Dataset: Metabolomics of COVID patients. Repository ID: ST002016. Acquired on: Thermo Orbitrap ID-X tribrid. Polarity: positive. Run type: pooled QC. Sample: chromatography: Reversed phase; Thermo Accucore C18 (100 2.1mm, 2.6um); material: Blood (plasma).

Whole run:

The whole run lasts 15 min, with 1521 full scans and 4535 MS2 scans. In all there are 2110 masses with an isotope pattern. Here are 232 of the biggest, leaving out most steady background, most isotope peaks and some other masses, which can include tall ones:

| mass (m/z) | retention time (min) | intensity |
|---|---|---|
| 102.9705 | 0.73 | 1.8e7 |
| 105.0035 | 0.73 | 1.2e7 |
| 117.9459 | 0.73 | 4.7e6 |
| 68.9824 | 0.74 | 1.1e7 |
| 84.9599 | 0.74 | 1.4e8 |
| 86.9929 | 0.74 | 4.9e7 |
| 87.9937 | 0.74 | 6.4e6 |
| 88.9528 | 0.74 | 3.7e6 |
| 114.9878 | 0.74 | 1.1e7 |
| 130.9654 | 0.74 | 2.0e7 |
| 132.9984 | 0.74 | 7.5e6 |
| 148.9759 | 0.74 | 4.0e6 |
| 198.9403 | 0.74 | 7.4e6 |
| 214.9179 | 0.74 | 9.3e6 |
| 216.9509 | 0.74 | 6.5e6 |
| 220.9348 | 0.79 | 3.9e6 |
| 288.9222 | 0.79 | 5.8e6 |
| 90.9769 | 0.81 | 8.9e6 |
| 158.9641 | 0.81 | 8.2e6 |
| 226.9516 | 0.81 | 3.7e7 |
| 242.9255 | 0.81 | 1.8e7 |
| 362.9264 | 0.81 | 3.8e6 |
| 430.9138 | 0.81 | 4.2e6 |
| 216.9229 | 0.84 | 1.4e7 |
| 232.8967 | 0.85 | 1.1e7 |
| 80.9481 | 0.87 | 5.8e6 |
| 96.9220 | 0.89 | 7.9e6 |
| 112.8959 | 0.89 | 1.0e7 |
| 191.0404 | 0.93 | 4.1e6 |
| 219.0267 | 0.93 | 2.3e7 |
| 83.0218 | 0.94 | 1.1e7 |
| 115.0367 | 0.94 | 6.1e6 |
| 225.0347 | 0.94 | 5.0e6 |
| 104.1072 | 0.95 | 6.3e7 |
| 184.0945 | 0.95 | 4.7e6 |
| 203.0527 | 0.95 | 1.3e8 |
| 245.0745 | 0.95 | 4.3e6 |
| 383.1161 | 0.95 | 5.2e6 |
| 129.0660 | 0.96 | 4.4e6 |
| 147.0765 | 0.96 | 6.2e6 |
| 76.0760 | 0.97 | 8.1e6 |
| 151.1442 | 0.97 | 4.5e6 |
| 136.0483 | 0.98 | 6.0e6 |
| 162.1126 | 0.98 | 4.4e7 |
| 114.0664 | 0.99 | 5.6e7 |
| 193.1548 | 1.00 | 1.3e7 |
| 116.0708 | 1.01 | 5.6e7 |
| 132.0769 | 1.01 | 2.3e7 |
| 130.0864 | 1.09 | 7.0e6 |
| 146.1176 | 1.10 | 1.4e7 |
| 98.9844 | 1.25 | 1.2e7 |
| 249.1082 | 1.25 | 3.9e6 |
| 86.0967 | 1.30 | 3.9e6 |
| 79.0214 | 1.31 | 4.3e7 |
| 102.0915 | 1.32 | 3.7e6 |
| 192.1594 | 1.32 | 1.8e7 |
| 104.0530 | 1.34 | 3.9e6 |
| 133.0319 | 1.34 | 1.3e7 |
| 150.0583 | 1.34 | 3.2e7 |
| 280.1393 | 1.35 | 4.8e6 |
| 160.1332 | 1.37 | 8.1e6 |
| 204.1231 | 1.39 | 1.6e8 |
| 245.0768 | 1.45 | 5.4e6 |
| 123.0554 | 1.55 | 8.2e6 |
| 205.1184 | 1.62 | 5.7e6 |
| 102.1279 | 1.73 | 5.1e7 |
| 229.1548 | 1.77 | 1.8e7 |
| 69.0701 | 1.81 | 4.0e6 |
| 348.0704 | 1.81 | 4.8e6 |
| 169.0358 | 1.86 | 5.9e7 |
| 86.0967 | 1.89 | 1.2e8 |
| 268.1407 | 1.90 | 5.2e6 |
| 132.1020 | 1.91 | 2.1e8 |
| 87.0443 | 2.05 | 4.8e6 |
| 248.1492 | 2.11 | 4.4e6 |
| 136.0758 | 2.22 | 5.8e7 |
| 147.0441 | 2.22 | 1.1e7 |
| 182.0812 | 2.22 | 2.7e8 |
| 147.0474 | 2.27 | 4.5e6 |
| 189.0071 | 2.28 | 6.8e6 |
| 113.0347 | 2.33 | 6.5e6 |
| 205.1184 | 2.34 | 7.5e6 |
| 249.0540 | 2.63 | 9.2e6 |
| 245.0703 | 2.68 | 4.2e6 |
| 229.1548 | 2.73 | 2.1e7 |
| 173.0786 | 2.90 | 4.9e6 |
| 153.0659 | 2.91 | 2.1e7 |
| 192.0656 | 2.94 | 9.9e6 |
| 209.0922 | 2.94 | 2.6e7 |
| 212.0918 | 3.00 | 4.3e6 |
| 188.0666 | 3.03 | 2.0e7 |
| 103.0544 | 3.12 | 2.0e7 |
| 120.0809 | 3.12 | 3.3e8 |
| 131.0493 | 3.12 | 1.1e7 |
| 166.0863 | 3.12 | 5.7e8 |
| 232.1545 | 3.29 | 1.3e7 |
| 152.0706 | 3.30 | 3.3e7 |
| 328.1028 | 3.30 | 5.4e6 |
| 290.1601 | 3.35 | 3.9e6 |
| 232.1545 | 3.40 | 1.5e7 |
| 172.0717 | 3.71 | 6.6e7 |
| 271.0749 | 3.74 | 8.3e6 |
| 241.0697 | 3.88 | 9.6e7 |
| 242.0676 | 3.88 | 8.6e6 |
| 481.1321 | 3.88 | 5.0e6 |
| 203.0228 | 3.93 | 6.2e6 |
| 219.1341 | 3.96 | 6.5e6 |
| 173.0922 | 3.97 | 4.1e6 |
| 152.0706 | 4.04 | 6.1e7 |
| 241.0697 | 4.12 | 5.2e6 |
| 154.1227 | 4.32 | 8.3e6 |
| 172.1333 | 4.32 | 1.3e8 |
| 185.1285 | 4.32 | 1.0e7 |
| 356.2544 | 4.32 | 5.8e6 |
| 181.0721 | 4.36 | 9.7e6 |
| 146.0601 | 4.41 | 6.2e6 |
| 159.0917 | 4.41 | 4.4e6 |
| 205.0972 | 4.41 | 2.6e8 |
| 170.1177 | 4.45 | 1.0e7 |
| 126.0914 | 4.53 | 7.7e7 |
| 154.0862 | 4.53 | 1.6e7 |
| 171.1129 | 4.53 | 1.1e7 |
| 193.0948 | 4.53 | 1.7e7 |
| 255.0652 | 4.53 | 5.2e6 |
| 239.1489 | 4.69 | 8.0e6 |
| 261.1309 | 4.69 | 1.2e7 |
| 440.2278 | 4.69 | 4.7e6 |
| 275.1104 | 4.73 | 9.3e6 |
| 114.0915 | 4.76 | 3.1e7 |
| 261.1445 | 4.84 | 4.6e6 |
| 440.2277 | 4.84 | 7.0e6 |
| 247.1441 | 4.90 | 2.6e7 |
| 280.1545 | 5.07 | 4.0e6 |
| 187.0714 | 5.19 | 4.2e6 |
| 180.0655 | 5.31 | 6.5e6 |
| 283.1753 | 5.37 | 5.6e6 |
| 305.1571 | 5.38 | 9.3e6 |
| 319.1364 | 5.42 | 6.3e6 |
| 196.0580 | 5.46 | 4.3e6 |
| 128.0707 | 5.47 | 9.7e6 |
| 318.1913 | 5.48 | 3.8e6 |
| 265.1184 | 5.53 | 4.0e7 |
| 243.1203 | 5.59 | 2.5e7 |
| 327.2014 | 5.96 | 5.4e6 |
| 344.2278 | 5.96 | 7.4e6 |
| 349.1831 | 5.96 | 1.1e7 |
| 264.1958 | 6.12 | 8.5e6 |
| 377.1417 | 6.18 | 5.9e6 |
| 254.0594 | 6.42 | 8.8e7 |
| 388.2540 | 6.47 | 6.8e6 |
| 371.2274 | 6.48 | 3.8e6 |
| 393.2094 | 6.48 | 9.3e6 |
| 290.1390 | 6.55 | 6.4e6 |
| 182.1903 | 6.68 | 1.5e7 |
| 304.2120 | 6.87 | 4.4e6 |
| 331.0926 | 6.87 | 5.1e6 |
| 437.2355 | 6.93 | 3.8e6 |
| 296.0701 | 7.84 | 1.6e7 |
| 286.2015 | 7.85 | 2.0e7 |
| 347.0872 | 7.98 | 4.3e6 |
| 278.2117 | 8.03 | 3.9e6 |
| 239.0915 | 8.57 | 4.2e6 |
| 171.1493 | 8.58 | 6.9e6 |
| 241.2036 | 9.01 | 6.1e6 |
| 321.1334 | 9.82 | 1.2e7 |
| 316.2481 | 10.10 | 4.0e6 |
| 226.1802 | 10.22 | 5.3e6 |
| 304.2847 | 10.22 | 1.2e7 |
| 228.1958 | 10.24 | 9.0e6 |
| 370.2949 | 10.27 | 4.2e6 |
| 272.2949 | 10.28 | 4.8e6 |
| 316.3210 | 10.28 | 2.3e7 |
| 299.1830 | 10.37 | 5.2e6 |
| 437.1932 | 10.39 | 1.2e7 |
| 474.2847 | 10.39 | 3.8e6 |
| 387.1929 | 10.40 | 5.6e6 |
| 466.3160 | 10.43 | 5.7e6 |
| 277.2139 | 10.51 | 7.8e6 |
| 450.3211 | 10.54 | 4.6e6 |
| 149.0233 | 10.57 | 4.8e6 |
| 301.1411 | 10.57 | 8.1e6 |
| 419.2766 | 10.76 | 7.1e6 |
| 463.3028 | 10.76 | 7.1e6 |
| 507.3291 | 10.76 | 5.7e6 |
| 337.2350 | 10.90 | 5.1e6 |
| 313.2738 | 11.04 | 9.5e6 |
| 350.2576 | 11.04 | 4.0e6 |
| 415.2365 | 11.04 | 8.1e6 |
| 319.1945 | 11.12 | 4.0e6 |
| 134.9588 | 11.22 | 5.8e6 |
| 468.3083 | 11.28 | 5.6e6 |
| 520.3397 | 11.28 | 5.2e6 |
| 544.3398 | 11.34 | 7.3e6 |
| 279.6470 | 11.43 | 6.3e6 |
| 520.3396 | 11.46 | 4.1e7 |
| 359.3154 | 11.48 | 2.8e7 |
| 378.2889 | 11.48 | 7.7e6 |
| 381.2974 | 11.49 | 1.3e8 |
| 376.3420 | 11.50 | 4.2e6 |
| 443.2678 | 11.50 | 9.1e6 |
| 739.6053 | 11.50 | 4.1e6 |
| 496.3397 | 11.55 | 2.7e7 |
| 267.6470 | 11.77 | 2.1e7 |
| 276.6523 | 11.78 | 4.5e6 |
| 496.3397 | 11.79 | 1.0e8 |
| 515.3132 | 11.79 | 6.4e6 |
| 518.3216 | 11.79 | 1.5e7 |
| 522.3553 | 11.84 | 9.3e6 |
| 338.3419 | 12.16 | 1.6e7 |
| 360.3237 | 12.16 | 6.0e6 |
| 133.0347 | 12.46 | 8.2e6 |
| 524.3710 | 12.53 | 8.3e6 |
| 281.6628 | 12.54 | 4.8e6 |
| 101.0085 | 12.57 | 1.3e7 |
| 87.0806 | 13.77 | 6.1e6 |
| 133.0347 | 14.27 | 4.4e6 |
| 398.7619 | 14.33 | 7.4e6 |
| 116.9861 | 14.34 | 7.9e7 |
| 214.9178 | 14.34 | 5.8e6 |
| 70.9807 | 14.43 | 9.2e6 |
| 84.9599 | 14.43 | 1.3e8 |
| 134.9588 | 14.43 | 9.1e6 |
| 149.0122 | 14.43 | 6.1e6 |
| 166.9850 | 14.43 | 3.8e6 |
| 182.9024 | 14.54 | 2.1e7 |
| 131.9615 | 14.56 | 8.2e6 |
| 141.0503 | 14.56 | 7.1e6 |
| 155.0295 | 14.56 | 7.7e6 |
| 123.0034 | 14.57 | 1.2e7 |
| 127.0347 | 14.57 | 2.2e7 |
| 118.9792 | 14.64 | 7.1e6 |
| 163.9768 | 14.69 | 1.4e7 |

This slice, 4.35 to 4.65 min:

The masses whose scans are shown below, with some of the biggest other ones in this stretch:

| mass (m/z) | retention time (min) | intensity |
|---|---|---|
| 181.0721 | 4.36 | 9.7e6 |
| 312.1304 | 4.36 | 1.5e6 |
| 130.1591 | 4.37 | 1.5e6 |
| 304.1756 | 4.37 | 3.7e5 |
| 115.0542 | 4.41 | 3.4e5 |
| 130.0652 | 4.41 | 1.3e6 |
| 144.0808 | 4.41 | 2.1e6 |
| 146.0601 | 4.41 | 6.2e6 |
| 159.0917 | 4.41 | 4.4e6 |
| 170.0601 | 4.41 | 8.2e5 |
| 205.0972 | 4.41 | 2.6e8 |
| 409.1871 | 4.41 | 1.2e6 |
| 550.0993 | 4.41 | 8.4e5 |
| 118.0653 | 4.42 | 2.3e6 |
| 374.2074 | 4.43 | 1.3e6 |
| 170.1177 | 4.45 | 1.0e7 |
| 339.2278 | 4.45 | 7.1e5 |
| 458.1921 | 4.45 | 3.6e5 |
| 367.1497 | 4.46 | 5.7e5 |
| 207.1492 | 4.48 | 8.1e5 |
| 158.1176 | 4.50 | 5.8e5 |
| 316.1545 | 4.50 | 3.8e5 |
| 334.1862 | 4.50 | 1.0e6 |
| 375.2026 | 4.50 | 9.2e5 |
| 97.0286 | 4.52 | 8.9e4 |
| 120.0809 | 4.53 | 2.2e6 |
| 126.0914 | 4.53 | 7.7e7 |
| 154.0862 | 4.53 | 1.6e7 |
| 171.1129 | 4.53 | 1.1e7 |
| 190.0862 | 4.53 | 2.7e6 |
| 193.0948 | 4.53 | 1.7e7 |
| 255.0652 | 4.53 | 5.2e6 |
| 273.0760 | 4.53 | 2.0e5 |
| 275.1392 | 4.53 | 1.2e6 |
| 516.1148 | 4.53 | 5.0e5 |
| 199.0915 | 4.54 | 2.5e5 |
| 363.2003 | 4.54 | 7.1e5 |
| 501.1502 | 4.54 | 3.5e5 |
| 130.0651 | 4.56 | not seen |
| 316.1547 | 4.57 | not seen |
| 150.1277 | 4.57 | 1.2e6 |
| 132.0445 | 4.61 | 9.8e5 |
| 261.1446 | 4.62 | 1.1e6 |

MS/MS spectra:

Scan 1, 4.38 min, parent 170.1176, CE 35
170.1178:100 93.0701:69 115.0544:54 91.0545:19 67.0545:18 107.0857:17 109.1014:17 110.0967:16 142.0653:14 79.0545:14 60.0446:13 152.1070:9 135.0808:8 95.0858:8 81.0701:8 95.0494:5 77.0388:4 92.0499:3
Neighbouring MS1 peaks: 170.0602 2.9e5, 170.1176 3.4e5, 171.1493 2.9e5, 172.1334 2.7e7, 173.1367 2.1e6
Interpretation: Ion C9H16NO2+, likely [M+H]+ of C9H15NO2; structure open. (p = 0.89) The spectrum may be mixed.
Assigned peaks:
- 60.0446 C2H6NO+
- 67.0545 C5H7+
- 77.0388 C6H5+
- 79.0545 C6H7+
- 81.0701 C6H9+
- 91.0545 C7H7+
- 92.0499 C6H6N+
- 93.0701 C7H9+
- 95.0494 C6H7O+
- 95.0858 C7H11+
- 107.0857 C8H11+
- 109.1014 C8H13+
- 110.0967 C7H12N+
- 135.0808 C9H11O+
- 152.1070 C9H14NO+
- 170.1178 precursor

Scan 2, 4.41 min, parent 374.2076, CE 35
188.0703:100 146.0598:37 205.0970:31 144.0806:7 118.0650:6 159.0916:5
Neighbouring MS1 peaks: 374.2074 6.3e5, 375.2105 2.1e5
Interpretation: Ion C20H28N3O4+, likely [M+H]+ of C20H27N3O4; structure open. (p = 0.87). Likely class: Carboxylic acids and derivatives.
Assigned peaks:
- 118.0650 C8H8N+
- 144.0806 C10H10N+
- 146.0598 C9H8NO+
- 159.0916 C10H11N2+
- 188.0703 C11H10NO2+
- 205.0970 C11H13N2O2+

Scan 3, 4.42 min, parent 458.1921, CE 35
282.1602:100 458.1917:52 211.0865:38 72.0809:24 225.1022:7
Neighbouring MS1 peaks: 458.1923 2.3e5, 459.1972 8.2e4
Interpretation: Ion C23H28N3O7+, likely [M+H]+ of C23H27N3O7; structure open. (p = 0.72).
Assigned peaks:
- 72.0809 C4H10N+
- 211.0865 C13H11N2O+
- 225.1022 C14H13N2O+
- 282.1602 C17H20N3O+
- 458.1917 precursor
Ranked candidates for C23H27N3O7 [M+H]+:
- CN1CCN2c3ncc(OC4OC(C(=O)O)C(O)C(O)C4O)cc3Cc3ccccc3C2C1, p=0.46
- other, p=0.54

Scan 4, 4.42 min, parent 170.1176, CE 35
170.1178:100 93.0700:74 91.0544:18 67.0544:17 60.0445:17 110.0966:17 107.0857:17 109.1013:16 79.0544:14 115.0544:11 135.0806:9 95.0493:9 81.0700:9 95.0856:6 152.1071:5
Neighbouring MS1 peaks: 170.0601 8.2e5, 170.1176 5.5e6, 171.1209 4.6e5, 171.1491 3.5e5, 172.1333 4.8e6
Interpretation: Ion C9H16NO2+, likely [M+H]+ of C9H15NO2; structure open. (p = 0.98).
Assigned peaks:
- 60.0445 C2H6NO+
- 67.0544 C5H7+
- 79.0544 C6H7+
- 81.0700 C6H9+
- 91.0544 C7H7+
- 93.0700 C7H9+
- 95.0493 C6H7O+
- 95.0856 C7H11+
- 107.0857 C8H11+
- 109.1013 C8H13+
- 110.0966 C7H12N+
- 135.0806 C9H11O+
- 152.1071 C9H14NO+
- 170.1178 precursor

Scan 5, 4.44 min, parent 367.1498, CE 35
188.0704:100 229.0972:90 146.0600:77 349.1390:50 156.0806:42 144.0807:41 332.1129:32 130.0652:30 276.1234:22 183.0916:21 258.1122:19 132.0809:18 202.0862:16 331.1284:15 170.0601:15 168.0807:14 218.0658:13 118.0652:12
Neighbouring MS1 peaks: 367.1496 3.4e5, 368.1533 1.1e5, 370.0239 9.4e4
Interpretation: Formula C17H22N2O7, ion [M+H]+. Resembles 1-beta-D-Glucopyranosyl-L-tryptophan (NC(Cc1cn(C2OC(CO)C(O)C(O)C2O)c2ccccc12)C(=O)O) but not peak for peak; possibly an isomer. Compound class: Nucleosides, nucleotides, and analogues > Nucleoside and nucleotide analogues.
Assigned peaks:
- 118.0652 C8H8N+
- 130.0652 C9H8N+
- 132.0809 C9H10N+
- 144.0807 C10H10N+
- 146.0600 C9H8NO+
- 156.0806 C11H10N+
- 168.0807 C12H10N+
- 170.0601 C11H8NO+
- 183.0916 C12H11N2+
- 188.0704 C11H10NO2+
- 202.0862 C12H12NO2+
- 218.0658 C8H12NO6+
- 229.0972 C13H13N2O2+
- 258.1122 C15H16NO3+
- 276.1234 C15H18NO4+
- 332.1129 C17H18NO6+

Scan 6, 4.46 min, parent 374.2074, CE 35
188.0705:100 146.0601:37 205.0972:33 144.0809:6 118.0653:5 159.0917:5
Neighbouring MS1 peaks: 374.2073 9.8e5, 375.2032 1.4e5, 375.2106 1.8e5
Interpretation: Ion C20H28N3O4+, likely [M+H]+ of C20H27N3O4; structure open. (p = 0.87). Likely class: Carboxylic acids and derivatives.
Assigned peaks:
- 118.0653 C8H8N+
- 144.0809 C10H10N+
- 146.0601 C9H8NO+
- 159.0917 C10H11N2+
- 188.0705 C11H10NO2+
- 205.0972 C11H13N2O2+

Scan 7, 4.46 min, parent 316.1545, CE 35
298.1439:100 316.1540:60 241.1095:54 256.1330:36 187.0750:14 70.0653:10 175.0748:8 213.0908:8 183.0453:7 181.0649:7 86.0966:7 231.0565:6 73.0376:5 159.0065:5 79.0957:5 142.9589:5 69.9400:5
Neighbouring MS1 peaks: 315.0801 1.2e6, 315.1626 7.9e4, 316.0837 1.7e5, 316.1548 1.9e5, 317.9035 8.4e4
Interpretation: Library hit: oxycodone; C18H21NO4; [M+H]+; O(C)c1ccc2c3c1OC1C(=O)CCC4(O)C(C2)N(C)CCC314. Class: Benzenoids > Phenanthrenes and derivatives.
Assigned peaks:
- 70.0653 C4H8N+
- 175.0748 C11H11O2+
- 181.0649 C13H9O+
- 187.0750 C12H11O2+
- 213.0908 C14H13O2+
- 241.1095 C15H15NO2+•
- 256.1330 C16H18NO2+
- 298.1439 C18H20NO3+
- 316.1540 precursor

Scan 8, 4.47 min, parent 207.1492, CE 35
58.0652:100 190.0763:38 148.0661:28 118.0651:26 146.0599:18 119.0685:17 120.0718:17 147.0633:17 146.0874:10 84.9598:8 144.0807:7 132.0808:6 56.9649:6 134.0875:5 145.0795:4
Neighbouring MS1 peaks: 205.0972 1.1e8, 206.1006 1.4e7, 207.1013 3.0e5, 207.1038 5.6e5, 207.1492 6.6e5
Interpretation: Ion C12H19N2O+, likely [M+H]+ of C12H18N2O; structure open. Some main peaks are unassigned, so the spectrum may be mixed. The spectrum may be mixed.

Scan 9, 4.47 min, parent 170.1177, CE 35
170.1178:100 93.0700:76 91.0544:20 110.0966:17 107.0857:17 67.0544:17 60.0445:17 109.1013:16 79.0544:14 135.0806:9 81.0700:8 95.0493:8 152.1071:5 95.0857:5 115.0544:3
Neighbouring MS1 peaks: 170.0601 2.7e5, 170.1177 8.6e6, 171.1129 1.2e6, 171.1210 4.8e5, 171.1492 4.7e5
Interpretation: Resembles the [M+H]+ spectrum of gabapentin (NCC1(CC(=O)O)CCCCC1, m/z 172.1332); the precursor differs by -H2. So [M+H]+ of C9H15NO2. The scaffold is a hypothesis.
Assigned peaks:
- 67.0544 C5H7+
- 79.0544 C6H7+
- 81.0700 C6H9+
- 91.0544 C7H7+
- 93.0700 C7H9+
- 95.0857 C7H11+
- 107.0857 C8H11+
- 109.1013 C8H13+
- 110.0966 C7H12N+
- 135.0806 C9H11O+
- 152.1071 C9H14NO+
- 170.1178 precursor

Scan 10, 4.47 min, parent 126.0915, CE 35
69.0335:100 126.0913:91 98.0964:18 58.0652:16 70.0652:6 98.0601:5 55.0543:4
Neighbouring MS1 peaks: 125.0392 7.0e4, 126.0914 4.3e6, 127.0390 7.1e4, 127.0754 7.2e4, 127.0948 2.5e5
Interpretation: Composition C7H12NO+; not identified further. May be an in-source fragment. (p = 1.00).
Assigned peaks:
- 55.0543 C4H7+
- 58.0652 C3H8N+
- 69.0335 C4H5O+
- 70.0652 C4H8N+
- 98.0601 C5H8NO+
- 98.0964 C6H12N+
- 126.0913 precursor

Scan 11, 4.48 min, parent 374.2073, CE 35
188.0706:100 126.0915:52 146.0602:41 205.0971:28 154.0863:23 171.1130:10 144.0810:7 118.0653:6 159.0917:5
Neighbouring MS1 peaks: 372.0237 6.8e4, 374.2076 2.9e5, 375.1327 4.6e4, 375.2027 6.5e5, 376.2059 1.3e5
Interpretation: Ion C20H28N3O4+, likely [M+H]+ of C20H27N3O4; structure open. (p = 0.86). Likely class: Carboxylic acids and derivatives.
Assigned peaks:
- 118.0653 C8H8N+
- 126.0915 C7H12NO+
- 144.0810 C10H10N+
- 146.0602 C9H8NO+
- 154.0863 C8H12NO2+
- 159.0917 C10H11N2+
- 171.1130 C8H15N2O2+
- 188.0706 C11H10NO2+
- 205.0971 C11H13N2O2+

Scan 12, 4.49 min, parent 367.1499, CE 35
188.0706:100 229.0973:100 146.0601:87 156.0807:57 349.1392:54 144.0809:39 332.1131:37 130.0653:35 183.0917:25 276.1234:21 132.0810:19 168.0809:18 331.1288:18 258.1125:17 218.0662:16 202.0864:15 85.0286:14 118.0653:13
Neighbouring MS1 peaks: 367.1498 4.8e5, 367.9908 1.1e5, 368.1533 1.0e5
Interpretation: C17H22N2O7, [M+H]+: 1-beta-D-Glucopyranosyl-L-tryptophan or an isomer (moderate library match). NC(Cc1cn(C2OC(CO)C(O)C(O)C2O)c2ccccc12)C(=O)O. (Nucleosides, nucleotides, and analogues > Nucleoside and nucleotide analogues).
Assigned peaks:
- 85.0286 C4H5O2+
- 118.0653 C8H8N+
- 130.0653 C9H8N+
- 132.0810 C9H10N+
- 144.0809 C10H10N+
- 146.0601 C9H8NO+
- 156.0807 C11H10N+
- 168.0809 C12H10N+
- 183.0917 C12H11N2+
- 188.0706 C11H10NO2+
- 202.0864 C12H12NO2+
- 218.0662 C8H12NO6+
- 229.0973 C13H13N2O2+
- 258.1125 C15H16NO3+
- 276.1234 C15H18NO4+
- 332.1131 C17H18NO6+

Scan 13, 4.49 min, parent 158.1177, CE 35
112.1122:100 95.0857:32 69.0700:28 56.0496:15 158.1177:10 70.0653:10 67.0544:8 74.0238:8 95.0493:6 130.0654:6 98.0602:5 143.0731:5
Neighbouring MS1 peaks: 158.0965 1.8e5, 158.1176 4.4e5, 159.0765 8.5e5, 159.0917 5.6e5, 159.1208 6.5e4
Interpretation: Composition C8H16NO2+; not identified further. (p = 1.00).
Assigned peaks:
- 56.0496 C3H6N+
- 67.0544 C5H7+
- 69.0700 C5H9+
- 70.0653 C4H8N+
- 74.0238 C2H4NO2+
- 95.0493 C6H7O+
- 95.0857 C7H11+
- 98.0602 C5H8NO+
- 112.1122 C7H14N+
- 158.1177 precursor

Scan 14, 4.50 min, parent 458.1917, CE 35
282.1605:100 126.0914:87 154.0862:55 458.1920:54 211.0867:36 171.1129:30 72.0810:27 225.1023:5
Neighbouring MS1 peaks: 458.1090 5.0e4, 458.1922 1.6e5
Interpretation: Tentative composition C23H28N3O7+. (p = 0.52).
Assigned peaks:
- 72.0810 C4H10N+
- 126.0914 C7H12NO+
- 154.0862 C8H12NO2+
- 171.1129 C8H15N2O2+
- 211.0867 C13H11N2O+
- 225.1023 C14H13N2O+
- 282.1605 C17H20N3O+
- 458.1920 precursor
Ranked candidates for C23H27N3O7 [M+H]+:
- CN1CCN2c3ncc(OC4OC(C(=O)O)C(O)C(O)C4O)cc3Cc3ccccc3C2C1, p=0.39
- other, p=0.61

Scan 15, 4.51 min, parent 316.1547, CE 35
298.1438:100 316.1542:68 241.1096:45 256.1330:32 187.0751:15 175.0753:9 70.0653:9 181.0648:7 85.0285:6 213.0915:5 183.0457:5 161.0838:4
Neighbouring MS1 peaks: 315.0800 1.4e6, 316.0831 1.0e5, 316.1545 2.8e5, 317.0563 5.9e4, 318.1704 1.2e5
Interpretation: Neutral formula C18H21NO4 ([M+H]+); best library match oxycodone, SMILES C1CC23c4c5ccc(OC)c4OC2C(=O)CCC3(O)C(C5)N1C. Compound class: Benzenoids > Phenanthrenes and derivatives.
Assigned peaks:
- 70.0653 C4H8N+
- 175.0753 C11H11O2+
- 181.0648 C13H9O+
- 187.0751 C12H11O2+
- 213.0915 C14H13O2+
- 241.1096 C15H15NO2+•
- 256.1330 C16H18NO2+
- 298.1438 C18H20NO3+
- 316.1542 precursor

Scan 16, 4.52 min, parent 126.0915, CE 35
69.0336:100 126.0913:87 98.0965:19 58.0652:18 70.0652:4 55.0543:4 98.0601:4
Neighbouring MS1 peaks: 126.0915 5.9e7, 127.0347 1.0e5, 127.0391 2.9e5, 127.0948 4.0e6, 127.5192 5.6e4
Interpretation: Composition C7H12NO+; not identified further. May be an in-source fragment. (p = 1.00).
Assigned peaks:
- 55.0543 C4H7+
- 58.0652 C3H8N+
- 69.0336 C4H5O+
- 70.0652 C4H8N+
- 98.0601 C5H8NO+
- 98.0965 C6H12N+
- 126.0913 precursor

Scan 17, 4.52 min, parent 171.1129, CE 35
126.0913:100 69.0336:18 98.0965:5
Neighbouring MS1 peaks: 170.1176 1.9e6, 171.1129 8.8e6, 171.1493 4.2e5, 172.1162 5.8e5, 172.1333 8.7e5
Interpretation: [M+H]+ of Levetiracetam (C8H14N2O2); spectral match. CCC(C(N)=O)N1CCCC1=O. Belongs to Organic acids and derivatives / Carboxylic acids and derivatives.
Assigned peaks:
- 69.0336 C4H5O+
- 98.0965 C6H12N+
- 126.0913 C7H12NO+

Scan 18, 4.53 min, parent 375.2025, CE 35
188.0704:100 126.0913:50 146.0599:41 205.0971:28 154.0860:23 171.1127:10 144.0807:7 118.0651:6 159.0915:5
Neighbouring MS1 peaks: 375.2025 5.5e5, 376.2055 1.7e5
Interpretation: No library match. Candidate ion formulas, none certain: C19H27N4O4+ 0.90. Top candidate: [M+H]+ of C19H26N4O4. If C19H27N4O4+: assigned product ions: 205.0971 C11H13N2O2+, 188.0704 C11H10NO2+, 171.1127 C8H15N2O2+, 159.0915 C10H11N2+, 154.0860 C8H12NO2+, 146.0599 C9H8NO+, 144.0807 C10H10N+, 126.0913 C7H12NO+, 118.0651 C8H8N+.

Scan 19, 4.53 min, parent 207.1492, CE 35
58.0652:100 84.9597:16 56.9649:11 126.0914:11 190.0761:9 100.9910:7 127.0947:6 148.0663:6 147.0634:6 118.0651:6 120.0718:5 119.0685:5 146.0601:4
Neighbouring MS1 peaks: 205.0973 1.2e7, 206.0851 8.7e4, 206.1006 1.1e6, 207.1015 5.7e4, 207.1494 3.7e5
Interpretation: Ion C12H19N2O+, likely [M+H]+ of C12H18N2O; structure open. (p = 0.95).
Assigned peaks:
- 58.0652 C3H8N+
- 118.0651 C8H8N+
- 126.0914 C7H12NO+
Ranked candidates for C12H18N2O [M+H]+:
- Norlidocaine, CCNCC(=O)Nc1c(C)cccc1C, p=0.48
- 2-amino-2',6'-butyroxylidide, CCC(N)C(=O)Nc1c(C)cccc1C, p=0.05
- 2-(dimethylamino)-N-(2,6-dimethylphenyl)acetamide, Cc1cccc(C)c1NC(=O)CN(C)C, p=0.03
- other, p=0.44

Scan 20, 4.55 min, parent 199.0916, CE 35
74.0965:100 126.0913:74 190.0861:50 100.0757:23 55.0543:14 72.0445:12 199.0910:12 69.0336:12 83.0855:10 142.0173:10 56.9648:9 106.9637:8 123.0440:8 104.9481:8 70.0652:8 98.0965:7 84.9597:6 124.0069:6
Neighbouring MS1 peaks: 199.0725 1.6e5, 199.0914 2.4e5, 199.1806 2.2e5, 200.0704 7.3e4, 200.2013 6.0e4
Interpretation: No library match. No formula scored well. Small ions: 126.0913 C7H12NO+, 100.0757 C5H10NO+, 98.0965 C6H12N+, 83.0855 C6H11+, 74.0965 C4H12N+, 72.0445 C3H6NO+, 70.0652 C4H8N+, 69.0336 C4H5O+, 55.0543 C4H7+. The spectrum may be mixed.

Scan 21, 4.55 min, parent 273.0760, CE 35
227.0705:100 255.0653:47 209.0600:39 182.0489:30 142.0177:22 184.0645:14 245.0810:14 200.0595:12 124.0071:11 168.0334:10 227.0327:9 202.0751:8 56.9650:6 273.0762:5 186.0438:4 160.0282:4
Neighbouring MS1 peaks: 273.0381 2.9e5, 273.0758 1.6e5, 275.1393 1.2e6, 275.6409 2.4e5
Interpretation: Ion C15H13O5+, likely [M+H]+ of C15H12O5; structure open. (p = 0.71) The spectrum may be mixed.
Assigned peaks:
- 209.0600 C14H9O2+
- 227.0705 C14H11O3+
- 245.0810 C14H13O4+
- 255.0653 C15H11O4+
- 273.0762 precursor

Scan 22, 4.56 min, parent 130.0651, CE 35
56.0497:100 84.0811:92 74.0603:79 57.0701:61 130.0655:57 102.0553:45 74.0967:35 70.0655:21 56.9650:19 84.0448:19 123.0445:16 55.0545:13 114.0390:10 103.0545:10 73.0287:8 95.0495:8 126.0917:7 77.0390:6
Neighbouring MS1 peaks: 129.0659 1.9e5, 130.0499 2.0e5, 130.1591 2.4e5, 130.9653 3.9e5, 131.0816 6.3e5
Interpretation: Composition C9H8N+; not identified further. This scan alone may not settle the call.

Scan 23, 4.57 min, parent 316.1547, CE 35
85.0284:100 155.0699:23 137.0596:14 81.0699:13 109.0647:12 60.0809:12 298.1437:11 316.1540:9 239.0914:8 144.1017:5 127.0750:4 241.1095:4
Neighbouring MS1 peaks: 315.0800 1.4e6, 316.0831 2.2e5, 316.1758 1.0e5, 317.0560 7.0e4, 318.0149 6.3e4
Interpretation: A weak lead: CAR 11:7, C18H21NO4, [M+H]+. (p = 0.54).
Assigned peaks:
- 60.0809 C3H10N+
- 81.0699 C6H9+
- 85.0284 C4H5O2+
- 109.0647 C7H9O+
- 127.0750 C7H11O2+
- 137.0596 C8H9O2+
- 144.1017 C7H14NO2+
- 155.0699 C8H11O3+
- 298.1437 C18H20NO3+
- 316.1540 precursor

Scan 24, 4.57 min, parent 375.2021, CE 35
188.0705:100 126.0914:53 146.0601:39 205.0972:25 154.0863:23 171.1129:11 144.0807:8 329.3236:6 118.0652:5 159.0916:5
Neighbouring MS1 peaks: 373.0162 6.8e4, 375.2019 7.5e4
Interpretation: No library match. No formula scored well. Small ions: 171.1129 C8H15N2O2+, 154.0863 C8H12NO2+, 144.0807 C10H10N+, 126.0914 C7H12NO+.

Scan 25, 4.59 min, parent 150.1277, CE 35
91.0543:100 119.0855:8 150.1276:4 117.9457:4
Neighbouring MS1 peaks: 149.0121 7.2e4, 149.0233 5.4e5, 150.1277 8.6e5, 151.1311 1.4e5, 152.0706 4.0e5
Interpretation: Composition C10H16N+; not identified further. (p = 1.00). Likely class: Benzene and substituted derivatives.
Assigned peaks:
- 91.0543 C7H7+
- 119.0855 C9H11+
- 150.1276 precursor

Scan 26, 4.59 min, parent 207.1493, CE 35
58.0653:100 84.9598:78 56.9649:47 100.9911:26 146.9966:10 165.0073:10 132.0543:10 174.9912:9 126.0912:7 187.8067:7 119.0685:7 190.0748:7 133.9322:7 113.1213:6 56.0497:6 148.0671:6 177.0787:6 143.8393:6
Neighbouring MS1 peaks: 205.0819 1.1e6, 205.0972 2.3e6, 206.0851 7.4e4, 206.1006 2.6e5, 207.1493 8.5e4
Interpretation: Ion C12H19N2O+, likely [M+H]+ of C12H18N2O; structure open. Some main peaks are unassigned, so the spectrum may be mixed.

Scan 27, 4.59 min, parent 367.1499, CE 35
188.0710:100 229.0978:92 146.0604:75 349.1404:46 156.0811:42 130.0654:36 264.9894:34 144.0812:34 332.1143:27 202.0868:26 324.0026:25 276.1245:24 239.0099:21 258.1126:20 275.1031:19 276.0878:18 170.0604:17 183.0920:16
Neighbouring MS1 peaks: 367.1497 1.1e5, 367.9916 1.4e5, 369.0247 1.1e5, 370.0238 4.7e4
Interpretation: [M+H]+ of C17H22N2O7; best candidate, uncertain: 1-beta-D-Glucopyranosyl-L-tryptophan, NC(Cc1cn(C2OC(CO)C(O)C(O)C2O)c2ccccc12)C(=O)O. (p = 0.67). Likely class: Nucleoside and nucleotide analogues.
Assigned peaks:
- 130.0654 C9H8N+
- 144.0812 C10H10N+
- 146.0604 C9H8NO+
- 156.0811 C11H10N+
- 170.0604 C11H8NO+
- 183.0920 C12H11N2+
- 188.0710 C11H10NO2+
- 202.0868 C12H12NO2+
- 229.0978 C13H13N2O2+
- 258.1126 C15H16NO3+
- 275.1031 C14H15N2O4+
- 349.1404 C17H21N2O6+
Ranked candidates for C17H22N2O7 [M+H]+:
- 1-beta-D-Glucopyranosyl-L-tryptophan, NC(Cc1cn(C2OC(CO)C(O)C(O)C2O)c2ccccc12)C(=O)O, p=0.67
- Tryptophan 2-C-mannoside, NC(Cc1c(C2OC(CO)C(O)C(O)C2O)[nH]c2ccccc12)C(=O)O, p=0.09
- other, p=0.24

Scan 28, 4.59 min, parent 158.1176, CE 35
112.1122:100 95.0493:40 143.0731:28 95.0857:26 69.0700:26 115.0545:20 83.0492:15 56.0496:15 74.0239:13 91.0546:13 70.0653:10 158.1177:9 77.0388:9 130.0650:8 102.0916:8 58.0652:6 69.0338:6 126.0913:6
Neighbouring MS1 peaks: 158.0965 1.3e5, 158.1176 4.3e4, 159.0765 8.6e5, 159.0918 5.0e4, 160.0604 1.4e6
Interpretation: [M+H]+ of C8H15NO2; best candidate, uncertain: 2-aminooct-5-enoic acid, CCC=CCCC(N)C(=O)O. (p = 0.55) Likely class: Carboxylic acids and derivatives. The spectrum may be mixed.
Assigned peaks:
- 56.0496 C3H6N+
- 58.0652 C3H8N+
- 69.0338 C4H5O+
- 69.0700 C5H9+
- 70.0653 C4H8N+
- 74.0239 C2H4NO2+
- 77.0388 C6H5+
- 83.0492 C5H7O+
- 91.0546 C7H7+
- 95.0493 C6H7O+
- 95.0857 C7H11+
- 102.0916 C5H12NO+
- 112.1122 C7H14N+
- 126.0913 C7H12NO+
- 158.1177 precursor
Ranked candidates for C8H15NO2 [M+H]+:
- 2-aminooct-5-enoic acid, CCC=CCCC(N)C(=O)O, p=0.55
- 5-propylpyrrolidine-2-carboxylic acid, CCCC1CCC(C(=O)O)N1, p=0.05
- 2-amino-6-methylhept-5-enoic acid, CC(C)=CCCC(N)C(=O)O, p=0.04
- other, p=0.36

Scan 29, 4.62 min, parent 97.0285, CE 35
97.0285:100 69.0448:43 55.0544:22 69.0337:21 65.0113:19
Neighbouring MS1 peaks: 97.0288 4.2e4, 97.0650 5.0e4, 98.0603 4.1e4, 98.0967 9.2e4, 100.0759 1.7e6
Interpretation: Tentative composition C5H5O2+. This spectrum alone may not be enough to confirm it. The spectrum may be mixed.

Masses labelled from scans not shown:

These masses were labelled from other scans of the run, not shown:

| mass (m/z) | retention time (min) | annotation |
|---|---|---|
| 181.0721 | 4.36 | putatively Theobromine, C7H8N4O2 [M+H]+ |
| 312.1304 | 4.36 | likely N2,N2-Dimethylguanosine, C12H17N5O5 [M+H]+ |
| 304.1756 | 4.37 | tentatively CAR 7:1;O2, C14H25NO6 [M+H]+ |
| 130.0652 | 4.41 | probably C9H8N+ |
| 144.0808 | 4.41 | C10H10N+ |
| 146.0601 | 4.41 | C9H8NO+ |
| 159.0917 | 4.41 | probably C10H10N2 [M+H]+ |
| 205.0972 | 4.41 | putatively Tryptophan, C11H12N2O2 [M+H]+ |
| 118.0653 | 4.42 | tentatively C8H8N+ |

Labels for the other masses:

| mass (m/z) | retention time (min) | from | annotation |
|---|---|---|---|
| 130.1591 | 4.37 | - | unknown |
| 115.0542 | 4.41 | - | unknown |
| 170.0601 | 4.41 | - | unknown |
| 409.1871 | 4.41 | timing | probably [2M+H]+ of the molecule that gives 205.0972 (putatively Tryptophan) |
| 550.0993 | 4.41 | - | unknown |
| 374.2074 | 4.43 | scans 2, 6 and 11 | probably C20H27N3O4 [M+H]+ |
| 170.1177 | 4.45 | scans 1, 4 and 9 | probably C9H15NO2 [M+H]+ (the spectrum may be mixed) |
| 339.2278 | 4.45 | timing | probably [2M+H]+ of the molecule that gives 170.1177 (C9H15NO2) |
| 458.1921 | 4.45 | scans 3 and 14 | probably C23H27N3O7 [M+H]+ |
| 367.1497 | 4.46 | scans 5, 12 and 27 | tentatively 1-beta-D-Glucopyranosyl-L-tryptophan or an isomer, C17H22N2O7 [M+H]+ |
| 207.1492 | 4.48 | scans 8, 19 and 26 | probably C12H18N2O [M+H]+ (the spectrum may be mixed) |
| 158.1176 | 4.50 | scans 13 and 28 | tentatively 2-aminooct-5-enoic acid, C8H15NO2 [M+H]+ (the spectrum may be mixed) |
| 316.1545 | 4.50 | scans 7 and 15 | putatively oxycodone, C18H21NO4 [M+H]+ |
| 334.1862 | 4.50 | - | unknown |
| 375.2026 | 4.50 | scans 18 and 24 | unknown |
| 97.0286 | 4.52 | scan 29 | tentatively C5H5O2+ (the spectrum may be mixed) |
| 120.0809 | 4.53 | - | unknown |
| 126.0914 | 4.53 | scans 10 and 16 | C7H12NO+ |
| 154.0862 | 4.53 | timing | probably [M+H-NH3]+ of the molecule that gives 171.1129 (putatively Levetiracetam) |
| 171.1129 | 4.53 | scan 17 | putatively Levetiracetam, C8H14N2O2 [M+H]+ |
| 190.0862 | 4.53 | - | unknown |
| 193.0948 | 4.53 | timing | probably [M+Na]+ of the molecule that gives 171.1129 (putatively Levetiracetam) |
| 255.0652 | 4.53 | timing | probably [M+H-H2O]+ of the molecule that gives 273.0760 (C15H12O5) |
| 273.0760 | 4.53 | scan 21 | probably C15H12O5 [M+H]+ (the spectrum may be mixed) |
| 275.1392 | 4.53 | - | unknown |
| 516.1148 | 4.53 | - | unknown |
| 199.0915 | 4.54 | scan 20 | unknown |
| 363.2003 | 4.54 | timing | probably [2M+Na]+ of the molecule that gives 171.1129 (putatively Levetiracetam) |
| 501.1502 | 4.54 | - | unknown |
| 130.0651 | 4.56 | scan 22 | probably C9H8N+ (not in the survey scan, so doubtful) |
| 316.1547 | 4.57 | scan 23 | tentatively CAR 11:7, C18H21NO4 [M+H]+ (not in the survey scan, so doubtful) |
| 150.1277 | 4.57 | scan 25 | C10H16N+ |
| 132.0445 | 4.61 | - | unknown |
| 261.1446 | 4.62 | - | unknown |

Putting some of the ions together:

- At 4.41 min, 2 masses probably come from one molecule, putatively Tryptophan (C11H12N2O2): 205.0972 [M+H]+ and 409.1871 [2M+H]+.
- At 4.45 min, 2 masses probably come from one molecule, C9H15NO2: 170.1177 [M+H]+ and 339.2278 [2M+H]+.
- At 4.53 min, 4 masses probably come from one molecule, putatively Levetiracetam (C8H14N2O2): 171.1129 [M+H]+, 193.0948 [M+Na]+, 363.2003 [2M+Na]+ and 154.0862 [M+H-NH3]+.
- At 4.53 min, 2 masses probably come from one molecule, C15H12O5: 273.0760 [M+H]+ and 255.0652 [M+H-H2O]+.